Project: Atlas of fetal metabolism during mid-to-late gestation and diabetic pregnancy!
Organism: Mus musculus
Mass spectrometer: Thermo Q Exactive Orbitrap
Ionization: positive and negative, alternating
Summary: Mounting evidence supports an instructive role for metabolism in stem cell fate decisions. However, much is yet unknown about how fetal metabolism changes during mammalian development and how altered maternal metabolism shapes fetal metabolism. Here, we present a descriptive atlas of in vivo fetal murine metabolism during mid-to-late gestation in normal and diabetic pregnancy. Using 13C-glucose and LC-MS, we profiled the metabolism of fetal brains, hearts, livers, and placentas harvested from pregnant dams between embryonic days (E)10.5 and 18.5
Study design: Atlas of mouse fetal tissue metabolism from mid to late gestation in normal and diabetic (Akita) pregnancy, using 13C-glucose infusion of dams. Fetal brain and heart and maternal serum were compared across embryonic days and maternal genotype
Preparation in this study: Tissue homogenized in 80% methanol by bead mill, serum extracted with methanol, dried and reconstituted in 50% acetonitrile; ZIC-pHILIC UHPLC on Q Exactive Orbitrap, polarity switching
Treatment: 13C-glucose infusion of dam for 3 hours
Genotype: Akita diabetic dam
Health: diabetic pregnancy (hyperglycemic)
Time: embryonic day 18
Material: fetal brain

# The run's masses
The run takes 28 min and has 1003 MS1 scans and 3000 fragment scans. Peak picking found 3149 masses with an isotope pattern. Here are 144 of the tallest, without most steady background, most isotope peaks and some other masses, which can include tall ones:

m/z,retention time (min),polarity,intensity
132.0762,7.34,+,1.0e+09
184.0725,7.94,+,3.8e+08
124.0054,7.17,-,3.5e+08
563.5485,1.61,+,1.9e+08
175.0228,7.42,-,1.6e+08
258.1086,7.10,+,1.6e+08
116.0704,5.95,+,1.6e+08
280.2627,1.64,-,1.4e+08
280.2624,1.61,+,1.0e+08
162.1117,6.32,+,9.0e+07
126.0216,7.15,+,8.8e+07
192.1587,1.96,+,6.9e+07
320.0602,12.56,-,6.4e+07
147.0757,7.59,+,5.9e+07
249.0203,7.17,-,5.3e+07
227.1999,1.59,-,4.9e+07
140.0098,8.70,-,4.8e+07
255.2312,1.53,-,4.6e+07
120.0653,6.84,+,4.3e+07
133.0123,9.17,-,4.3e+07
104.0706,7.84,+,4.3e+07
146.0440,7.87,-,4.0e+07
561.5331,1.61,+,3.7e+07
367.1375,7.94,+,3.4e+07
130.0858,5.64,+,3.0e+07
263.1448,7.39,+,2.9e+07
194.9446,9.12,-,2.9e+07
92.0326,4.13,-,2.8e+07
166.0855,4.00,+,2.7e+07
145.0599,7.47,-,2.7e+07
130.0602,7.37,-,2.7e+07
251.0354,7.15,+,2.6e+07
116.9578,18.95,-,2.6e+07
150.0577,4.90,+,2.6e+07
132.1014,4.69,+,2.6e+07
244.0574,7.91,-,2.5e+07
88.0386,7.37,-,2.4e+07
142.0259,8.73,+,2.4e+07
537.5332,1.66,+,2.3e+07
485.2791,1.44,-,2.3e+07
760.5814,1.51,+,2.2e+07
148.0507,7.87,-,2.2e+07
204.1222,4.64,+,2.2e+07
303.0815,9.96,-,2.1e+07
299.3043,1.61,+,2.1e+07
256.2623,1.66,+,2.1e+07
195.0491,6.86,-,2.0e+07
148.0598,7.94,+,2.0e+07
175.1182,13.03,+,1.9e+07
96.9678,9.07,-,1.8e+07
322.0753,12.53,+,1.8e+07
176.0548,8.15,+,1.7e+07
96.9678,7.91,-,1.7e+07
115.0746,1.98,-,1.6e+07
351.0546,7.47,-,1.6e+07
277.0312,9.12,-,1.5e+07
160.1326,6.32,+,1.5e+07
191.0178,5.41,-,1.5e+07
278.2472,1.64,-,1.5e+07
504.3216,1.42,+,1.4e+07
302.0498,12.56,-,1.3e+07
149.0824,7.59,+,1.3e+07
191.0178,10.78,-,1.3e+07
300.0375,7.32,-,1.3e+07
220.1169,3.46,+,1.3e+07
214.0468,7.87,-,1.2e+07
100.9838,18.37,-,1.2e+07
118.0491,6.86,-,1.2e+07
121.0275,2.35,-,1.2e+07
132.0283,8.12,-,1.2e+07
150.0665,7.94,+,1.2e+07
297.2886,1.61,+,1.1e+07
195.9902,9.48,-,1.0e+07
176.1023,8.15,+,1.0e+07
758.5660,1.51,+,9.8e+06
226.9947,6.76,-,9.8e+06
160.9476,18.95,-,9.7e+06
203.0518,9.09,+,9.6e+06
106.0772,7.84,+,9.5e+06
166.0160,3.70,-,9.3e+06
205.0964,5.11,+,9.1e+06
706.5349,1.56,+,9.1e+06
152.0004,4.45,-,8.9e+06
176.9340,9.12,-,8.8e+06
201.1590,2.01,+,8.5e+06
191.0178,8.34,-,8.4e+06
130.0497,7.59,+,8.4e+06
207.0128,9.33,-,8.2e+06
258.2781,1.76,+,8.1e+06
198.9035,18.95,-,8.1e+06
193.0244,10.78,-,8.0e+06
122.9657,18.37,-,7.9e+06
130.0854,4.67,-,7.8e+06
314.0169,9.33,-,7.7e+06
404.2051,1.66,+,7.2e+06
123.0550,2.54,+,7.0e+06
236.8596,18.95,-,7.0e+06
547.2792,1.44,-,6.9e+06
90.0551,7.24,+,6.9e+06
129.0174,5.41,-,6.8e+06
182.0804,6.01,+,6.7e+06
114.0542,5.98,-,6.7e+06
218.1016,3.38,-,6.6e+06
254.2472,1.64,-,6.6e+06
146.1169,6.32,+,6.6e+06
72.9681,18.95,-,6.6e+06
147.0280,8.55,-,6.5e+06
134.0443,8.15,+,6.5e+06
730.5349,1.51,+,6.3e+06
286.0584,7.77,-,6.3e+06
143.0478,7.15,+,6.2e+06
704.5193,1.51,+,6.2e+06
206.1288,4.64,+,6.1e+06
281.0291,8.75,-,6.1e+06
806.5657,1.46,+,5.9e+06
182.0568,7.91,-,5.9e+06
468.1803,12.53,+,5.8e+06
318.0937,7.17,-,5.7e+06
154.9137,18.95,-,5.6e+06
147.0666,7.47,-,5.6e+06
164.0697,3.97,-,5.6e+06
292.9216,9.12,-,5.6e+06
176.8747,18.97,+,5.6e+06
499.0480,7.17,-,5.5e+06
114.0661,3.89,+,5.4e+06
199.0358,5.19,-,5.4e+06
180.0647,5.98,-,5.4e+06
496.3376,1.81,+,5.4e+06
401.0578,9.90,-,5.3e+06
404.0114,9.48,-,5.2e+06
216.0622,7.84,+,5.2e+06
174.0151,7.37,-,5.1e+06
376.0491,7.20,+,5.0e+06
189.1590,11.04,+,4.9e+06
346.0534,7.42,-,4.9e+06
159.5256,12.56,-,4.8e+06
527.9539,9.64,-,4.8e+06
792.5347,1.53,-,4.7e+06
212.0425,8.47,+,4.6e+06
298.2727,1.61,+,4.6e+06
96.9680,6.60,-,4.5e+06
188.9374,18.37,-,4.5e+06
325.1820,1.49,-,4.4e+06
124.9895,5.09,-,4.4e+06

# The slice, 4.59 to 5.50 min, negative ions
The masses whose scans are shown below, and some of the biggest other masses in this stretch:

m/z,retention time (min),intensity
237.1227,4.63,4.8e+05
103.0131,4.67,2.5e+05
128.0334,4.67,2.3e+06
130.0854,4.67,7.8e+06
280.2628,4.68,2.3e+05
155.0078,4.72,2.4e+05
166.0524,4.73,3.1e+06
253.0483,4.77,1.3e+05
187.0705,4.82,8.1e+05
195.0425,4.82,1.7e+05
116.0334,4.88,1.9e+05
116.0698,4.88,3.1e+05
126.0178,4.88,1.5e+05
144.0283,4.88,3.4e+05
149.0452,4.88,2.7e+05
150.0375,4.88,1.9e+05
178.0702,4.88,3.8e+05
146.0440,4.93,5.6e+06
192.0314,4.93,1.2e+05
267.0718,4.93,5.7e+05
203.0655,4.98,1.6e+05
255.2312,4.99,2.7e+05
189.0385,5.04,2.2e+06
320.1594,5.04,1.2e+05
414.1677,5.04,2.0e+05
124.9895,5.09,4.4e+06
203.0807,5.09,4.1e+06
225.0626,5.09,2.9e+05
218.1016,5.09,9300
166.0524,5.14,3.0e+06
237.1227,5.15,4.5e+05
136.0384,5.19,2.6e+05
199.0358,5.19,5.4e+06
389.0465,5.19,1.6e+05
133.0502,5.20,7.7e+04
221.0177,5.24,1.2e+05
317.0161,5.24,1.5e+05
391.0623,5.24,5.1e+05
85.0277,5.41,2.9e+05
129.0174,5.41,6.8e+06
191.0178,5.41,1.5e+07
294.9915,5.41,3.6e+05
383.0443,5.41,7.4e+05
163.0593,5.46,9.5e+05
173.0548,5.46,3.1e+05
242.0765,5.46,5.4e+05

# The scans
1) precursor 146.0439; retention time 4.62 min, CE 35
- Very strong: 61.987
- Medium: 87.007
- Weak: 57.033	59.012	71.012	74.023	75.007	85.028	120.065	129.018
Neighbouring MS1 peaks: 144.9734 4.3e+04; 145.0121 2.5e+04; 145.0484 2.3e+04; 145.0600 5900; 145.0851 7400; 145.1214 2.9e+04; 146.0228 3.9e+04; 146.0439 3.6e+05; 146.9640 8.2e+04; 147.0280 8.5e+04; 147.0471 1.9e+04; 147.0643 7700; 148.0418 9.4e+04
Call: Ion formula C5H8NO4-; adduct and structure open. This scan alone may not settle the call. Much of the strong signal is not assigned to this ion.

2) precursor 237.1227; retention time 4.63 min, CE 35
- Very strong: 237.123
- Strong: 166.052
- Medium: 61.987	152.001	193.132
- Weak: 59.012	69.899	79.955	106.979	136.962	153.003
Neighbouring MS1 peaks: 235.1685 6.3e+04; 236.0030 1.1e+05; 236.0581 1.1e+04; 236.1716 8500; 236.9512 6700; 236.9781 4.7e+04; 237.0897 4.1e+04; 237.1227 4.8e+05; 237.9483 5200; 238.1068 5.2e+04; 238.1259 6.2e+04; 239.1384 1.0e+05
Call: Tentative composition C12H17N2O3-. This scan alone may not settle the call.

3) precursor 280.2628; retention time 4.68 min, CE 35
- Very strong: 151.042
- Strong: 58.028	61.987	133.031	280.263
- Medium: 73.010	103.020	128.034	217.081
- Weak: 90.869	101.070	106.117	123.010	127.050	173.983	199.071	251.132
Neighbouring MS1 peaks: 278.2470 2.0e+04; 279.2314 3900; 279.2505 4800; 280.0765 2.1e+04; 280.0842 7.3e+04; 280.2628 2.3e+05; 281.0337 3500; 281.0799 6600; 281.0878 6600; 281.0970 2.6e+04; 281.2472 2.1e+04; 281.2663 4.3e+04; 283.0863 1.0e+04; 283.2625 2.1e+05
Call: Tentative composition C18H34NO-. This scan alone may not settle the call. Much of the strong signal is not assigned to this ion.

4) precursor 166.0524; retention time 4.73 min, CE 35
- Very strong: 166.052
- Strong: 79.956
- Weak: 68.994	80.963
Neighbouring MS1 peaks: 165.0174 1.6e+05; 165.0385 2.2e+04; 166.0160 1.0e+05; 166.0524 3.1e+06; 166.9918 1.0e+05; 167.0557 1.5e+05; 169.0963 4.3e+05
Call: Reads as inorganic or metal-containing ion. This scan alone may not settle the call. Confidence 0.78.

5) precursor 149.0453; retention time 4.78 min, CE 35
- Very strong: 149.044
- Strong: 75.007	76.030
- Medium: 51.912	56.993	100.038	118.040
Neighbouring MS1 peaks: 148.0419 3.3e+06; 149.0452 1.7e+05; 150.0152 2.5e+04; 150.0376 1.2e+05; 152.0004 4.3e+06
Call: Tentative composition C5H9O5-. This scan alone may not settle the call. Much of the strong signal is not assigned to this ion.

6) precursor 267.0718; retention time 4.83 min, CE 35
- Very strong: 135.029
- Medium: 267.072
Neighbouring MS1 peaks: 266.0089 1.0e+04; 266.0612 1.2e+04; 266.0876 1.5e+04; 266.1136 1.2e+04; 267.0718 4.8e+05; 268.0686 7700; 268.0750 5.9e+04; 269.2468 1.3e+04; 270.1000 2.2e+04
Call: Likely Inosine, O=c1nc[nH]c2c1ncn2C1OC(CO)C(O)C1O (C10H12N4O5, [M-H]-). Confidence 0.74.
Candidates for C10H12N4O5 [M-H]-, with the chance of each: Inosine, O=c1nc[nH]c2c1ncn2C1OC(CO)C(O)C1O (0.74) | Allopurinol riboside, OCC1OC(n2ncc3c(O)ncnc32)C(O)C1O (0.06) | other (0.20)
Annotated peaks: 267.072 C10H11N4O5- (precursor) | 135.029 C4H7O5-

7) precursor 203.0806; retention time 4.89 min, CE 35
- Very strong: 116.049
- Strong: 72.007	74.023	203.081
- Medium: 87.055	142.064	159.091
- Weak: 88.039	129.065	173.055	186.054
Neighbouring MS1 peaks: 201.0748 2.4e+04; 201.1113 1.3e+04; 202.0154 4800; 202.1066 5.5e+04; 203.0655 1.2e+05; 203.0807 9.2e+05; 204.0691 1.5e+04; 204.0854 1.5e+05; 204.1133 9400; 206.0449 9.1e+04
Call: Tentative composition C11H11N2O2-. The call may need more than this one scan. Much of the strong signal is not assigned to this ion.

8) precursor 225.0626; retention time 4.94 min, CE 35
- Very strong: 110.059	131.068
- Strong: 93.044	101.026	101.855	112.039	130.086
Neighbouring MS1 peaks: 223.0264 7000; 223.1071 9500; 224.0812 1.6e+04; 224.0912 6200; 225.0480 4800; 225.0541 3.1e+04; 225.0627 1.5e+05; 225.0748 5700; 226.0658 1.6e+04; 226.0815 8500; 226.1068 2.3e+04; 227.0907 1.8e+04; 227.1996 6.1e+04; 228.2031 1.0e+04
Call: Ion formula C11H10N2NaO2-; adduct and structure open. Another ion of the same compound would help confirm this.

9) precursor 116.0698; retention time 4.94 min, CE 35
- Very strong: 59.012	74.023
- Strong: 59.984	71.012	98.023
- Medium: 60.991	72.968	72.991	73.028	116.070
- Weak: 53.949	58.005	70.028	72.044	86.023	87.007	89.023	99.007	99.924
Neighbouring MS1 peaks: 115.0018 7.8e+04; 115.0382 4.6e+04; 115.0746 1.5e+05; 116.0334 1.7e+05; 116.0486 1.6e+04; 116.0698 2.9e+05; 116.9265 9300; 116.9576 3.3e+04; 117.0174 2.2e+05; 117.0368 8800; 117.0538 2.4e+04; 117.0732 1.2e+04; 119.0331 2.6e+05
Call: Precursor loses C3H6 to 74.023, C2H7N to 71.012.

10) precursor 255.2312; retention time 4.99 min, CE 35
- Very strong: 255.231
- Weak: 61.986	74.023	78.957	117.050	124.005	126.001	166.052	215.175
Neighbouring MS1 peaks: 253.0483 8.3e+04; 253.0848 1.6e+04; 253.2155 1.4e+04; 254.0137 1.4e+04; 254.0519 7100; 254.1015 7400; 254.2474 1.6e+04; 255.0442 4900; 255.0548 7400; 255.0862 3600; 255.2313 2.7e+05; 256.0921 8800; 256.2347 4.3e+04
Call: Tentative composition C16H31O2-. This scan alone may not settle the call.

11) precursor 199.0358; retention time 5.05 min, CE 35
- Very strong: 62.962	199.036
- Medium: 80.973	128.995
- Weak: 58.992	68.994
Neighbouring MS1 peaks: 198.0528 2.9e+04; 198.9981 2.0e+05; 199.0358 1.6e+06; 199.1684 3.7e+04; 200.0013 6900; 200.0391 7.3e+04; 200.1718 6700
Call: Tentative composition C5H12O6P-. Much of the strong signal is not assigned to this ion.

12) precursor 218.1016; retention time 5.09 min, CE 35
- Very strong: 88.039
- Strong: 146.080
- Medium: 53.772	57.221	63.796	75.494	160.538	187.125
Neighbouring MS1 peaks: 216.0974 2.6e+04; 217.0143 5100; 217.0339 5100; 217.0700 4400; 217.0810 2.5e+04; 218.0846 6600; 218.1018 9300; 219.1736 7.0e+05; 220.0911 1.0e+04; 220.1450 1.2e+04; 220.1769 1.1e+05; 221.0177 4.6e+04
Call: Tentative composition C9H16NO5-. Much of the strong signal is not assigned to this ion.

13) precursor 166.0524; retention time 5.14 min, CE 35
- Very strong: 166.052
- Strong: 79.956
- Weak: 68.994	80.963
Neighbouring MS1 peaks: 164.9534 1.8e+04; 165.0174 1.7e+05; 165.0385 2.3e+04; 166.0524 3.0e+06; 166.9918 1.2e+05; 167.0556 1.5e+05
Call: Reads as inorganic or metal-containing ion. This scan alone may not settle the call. Confidence 0.78.

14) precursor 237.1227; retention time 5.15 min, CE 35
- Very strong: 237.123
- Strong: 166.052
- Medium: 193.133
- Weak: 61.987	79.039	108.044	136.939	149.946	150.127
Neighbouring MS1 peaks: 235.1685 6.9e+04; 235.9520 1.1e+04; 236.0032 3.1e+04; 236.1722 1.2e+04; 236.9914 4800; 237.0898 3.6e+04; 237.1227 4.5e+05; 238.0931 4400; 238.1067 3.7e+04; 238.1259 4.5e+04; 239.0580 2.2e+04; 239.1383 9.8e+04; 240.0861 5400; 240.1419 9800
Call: Tentative composition C12H17N2O3-.

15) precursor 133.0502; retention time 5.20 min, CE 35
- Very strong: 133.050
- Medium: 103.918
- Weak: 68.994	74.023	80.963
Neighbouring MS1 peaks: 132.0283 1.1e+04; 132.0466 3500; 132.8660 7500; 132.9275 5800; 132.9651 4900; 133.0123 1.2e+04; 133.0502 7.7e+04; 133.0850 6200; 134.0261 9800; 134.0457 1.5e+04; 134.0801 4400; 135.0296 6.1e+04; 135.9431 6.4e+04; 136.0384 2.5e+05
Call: Tentative composition C5H9O4-.

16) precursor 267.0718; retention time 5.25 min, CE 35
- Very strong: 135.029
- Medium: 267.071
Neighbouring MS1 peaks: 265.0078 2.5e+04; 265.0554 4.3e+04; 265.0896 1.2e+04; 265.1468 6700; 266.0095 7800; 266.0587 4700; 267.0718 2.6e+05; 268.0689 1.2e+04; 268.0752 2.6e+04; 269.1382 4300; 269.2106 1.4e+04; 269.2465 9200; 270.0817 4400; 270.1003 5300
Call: Tentatively Inosine, O=c1nc[nH]c2c1ncn2C1OC(CO)C(O)C1O or a related isomer (C10H12N4O5, [M-H]-). Confidence 0.57.
Candidates for C10H12N4O5 [M-H]-, with the chance of each: Inosine, O=c1nc[nH]c2c1ncn2C1OC(CO)C(O)C1O (0.48) | Allopurinol riboside, OCC1OC(n2ncc3c(O)ncnc32)C(O)C1O (0.06) | 2-(hydroxymethyl)-5-(7H-purin-6-yloxy)oxolane-3,4-diol, OCC1OC(Oc2ncnc3nc[nH]c23)C(O)C1O (0.04) | 2-(hydroxymethyl)-5-(2-hydroxypurin-9-yl)oxolane-3,4-diol, O=c1nc2c(c[nH]1)ncn2C1OC(CO)C(O)C1O (0.04) | other (0.38)
Annotated peaks: 267.071 C10H11N4O5- (precursor) | 135.029 C4H7O5-

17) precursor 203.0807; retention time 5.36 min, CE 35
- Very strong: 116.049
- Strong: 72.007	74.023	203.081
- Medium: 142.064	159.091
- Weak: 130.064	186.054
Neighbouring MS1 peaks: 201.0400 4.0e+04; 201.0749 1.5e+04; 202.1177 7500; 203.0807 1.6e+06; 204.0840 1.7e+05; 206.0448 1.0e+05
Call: Tentative composition C11H11N2O2-. The call may need more than this one scan. Much of the strong signal is not assigned to this ion.

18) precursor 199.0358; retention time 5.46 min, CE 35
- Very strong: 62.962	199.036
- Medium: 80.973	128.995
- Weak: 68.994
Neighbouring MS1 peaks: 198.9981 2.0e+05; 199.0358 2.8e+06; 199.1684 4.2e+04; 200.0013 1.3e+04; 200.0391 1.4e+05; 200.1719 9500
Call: Tentative composition C5H12O6P-. Much of the strong signal is not assigned to this ion.

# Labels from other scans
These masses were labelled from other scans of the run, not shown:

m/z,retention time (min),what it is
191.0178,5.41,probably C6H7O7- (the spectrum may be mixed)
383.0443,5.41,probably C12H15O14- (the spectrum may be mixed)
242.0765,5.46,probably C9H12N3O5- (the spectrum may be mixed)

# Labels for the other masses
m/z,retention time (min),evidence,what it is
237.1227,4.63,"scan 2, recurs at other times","tentatively C12H17N2O3- (perhaps background, or a peak's tail)"
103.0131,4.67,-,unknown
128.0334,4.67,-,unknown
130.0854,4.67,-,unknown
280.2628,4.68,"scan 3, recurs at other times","tentatively C18H34NO- (the spectrum may be mixed) (perhaps background, or a peak's tail)"
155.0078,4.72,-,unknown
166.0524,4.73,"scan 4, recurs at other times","probably an inorganic or metal-containing ion (perhaps background, or a peak's tail)"
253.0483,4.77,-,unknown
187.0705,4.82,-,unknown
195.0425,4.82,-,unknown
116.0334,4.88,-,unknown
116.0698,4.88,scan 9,unknown
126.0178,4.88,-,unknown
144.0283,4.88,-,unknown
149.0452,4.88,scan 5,tentatively C5H9O5- (the spectrum may be mixed)
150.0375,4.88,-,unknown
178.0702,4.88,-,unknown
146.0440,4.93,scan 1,probably C5H8NO4- (the spectrum may be mixed)
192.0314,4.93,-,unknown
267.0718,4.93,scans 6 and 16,"likely Inosine, C10H12N4O5 [M-H]-"
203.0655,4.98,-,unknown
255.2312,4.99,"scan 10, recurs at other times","tentatively C16H31O2- (perhaps background, or a peak's tail)"
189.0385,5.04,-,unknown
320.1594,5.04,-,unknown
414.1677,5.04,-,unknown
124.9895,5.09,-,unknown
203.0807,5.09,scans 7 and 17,tentatively C11H11N2O2- (the spectrum may be mixed)
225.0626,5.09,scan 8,probably C11H10N2NaO2-
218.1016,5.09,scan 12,tentatively C9H16NO5- (the spectrum may be mixed)
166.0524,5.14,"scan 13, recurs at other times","probably an inorganic or metal-containing ion (perhaps background, or a peak's tail)"
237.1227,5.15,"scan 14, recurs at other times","tentatively C12H17N2O3- (perhaps background, or a peak's tail)"
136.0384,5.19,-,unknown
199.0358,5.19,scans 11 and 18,tentatively C5H12O6P- (the spectrum may be mixed)
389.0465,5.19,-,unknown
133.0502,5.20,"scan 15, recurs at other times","tentatively C5H9O4- (perhaps background, or a peak's tail)"
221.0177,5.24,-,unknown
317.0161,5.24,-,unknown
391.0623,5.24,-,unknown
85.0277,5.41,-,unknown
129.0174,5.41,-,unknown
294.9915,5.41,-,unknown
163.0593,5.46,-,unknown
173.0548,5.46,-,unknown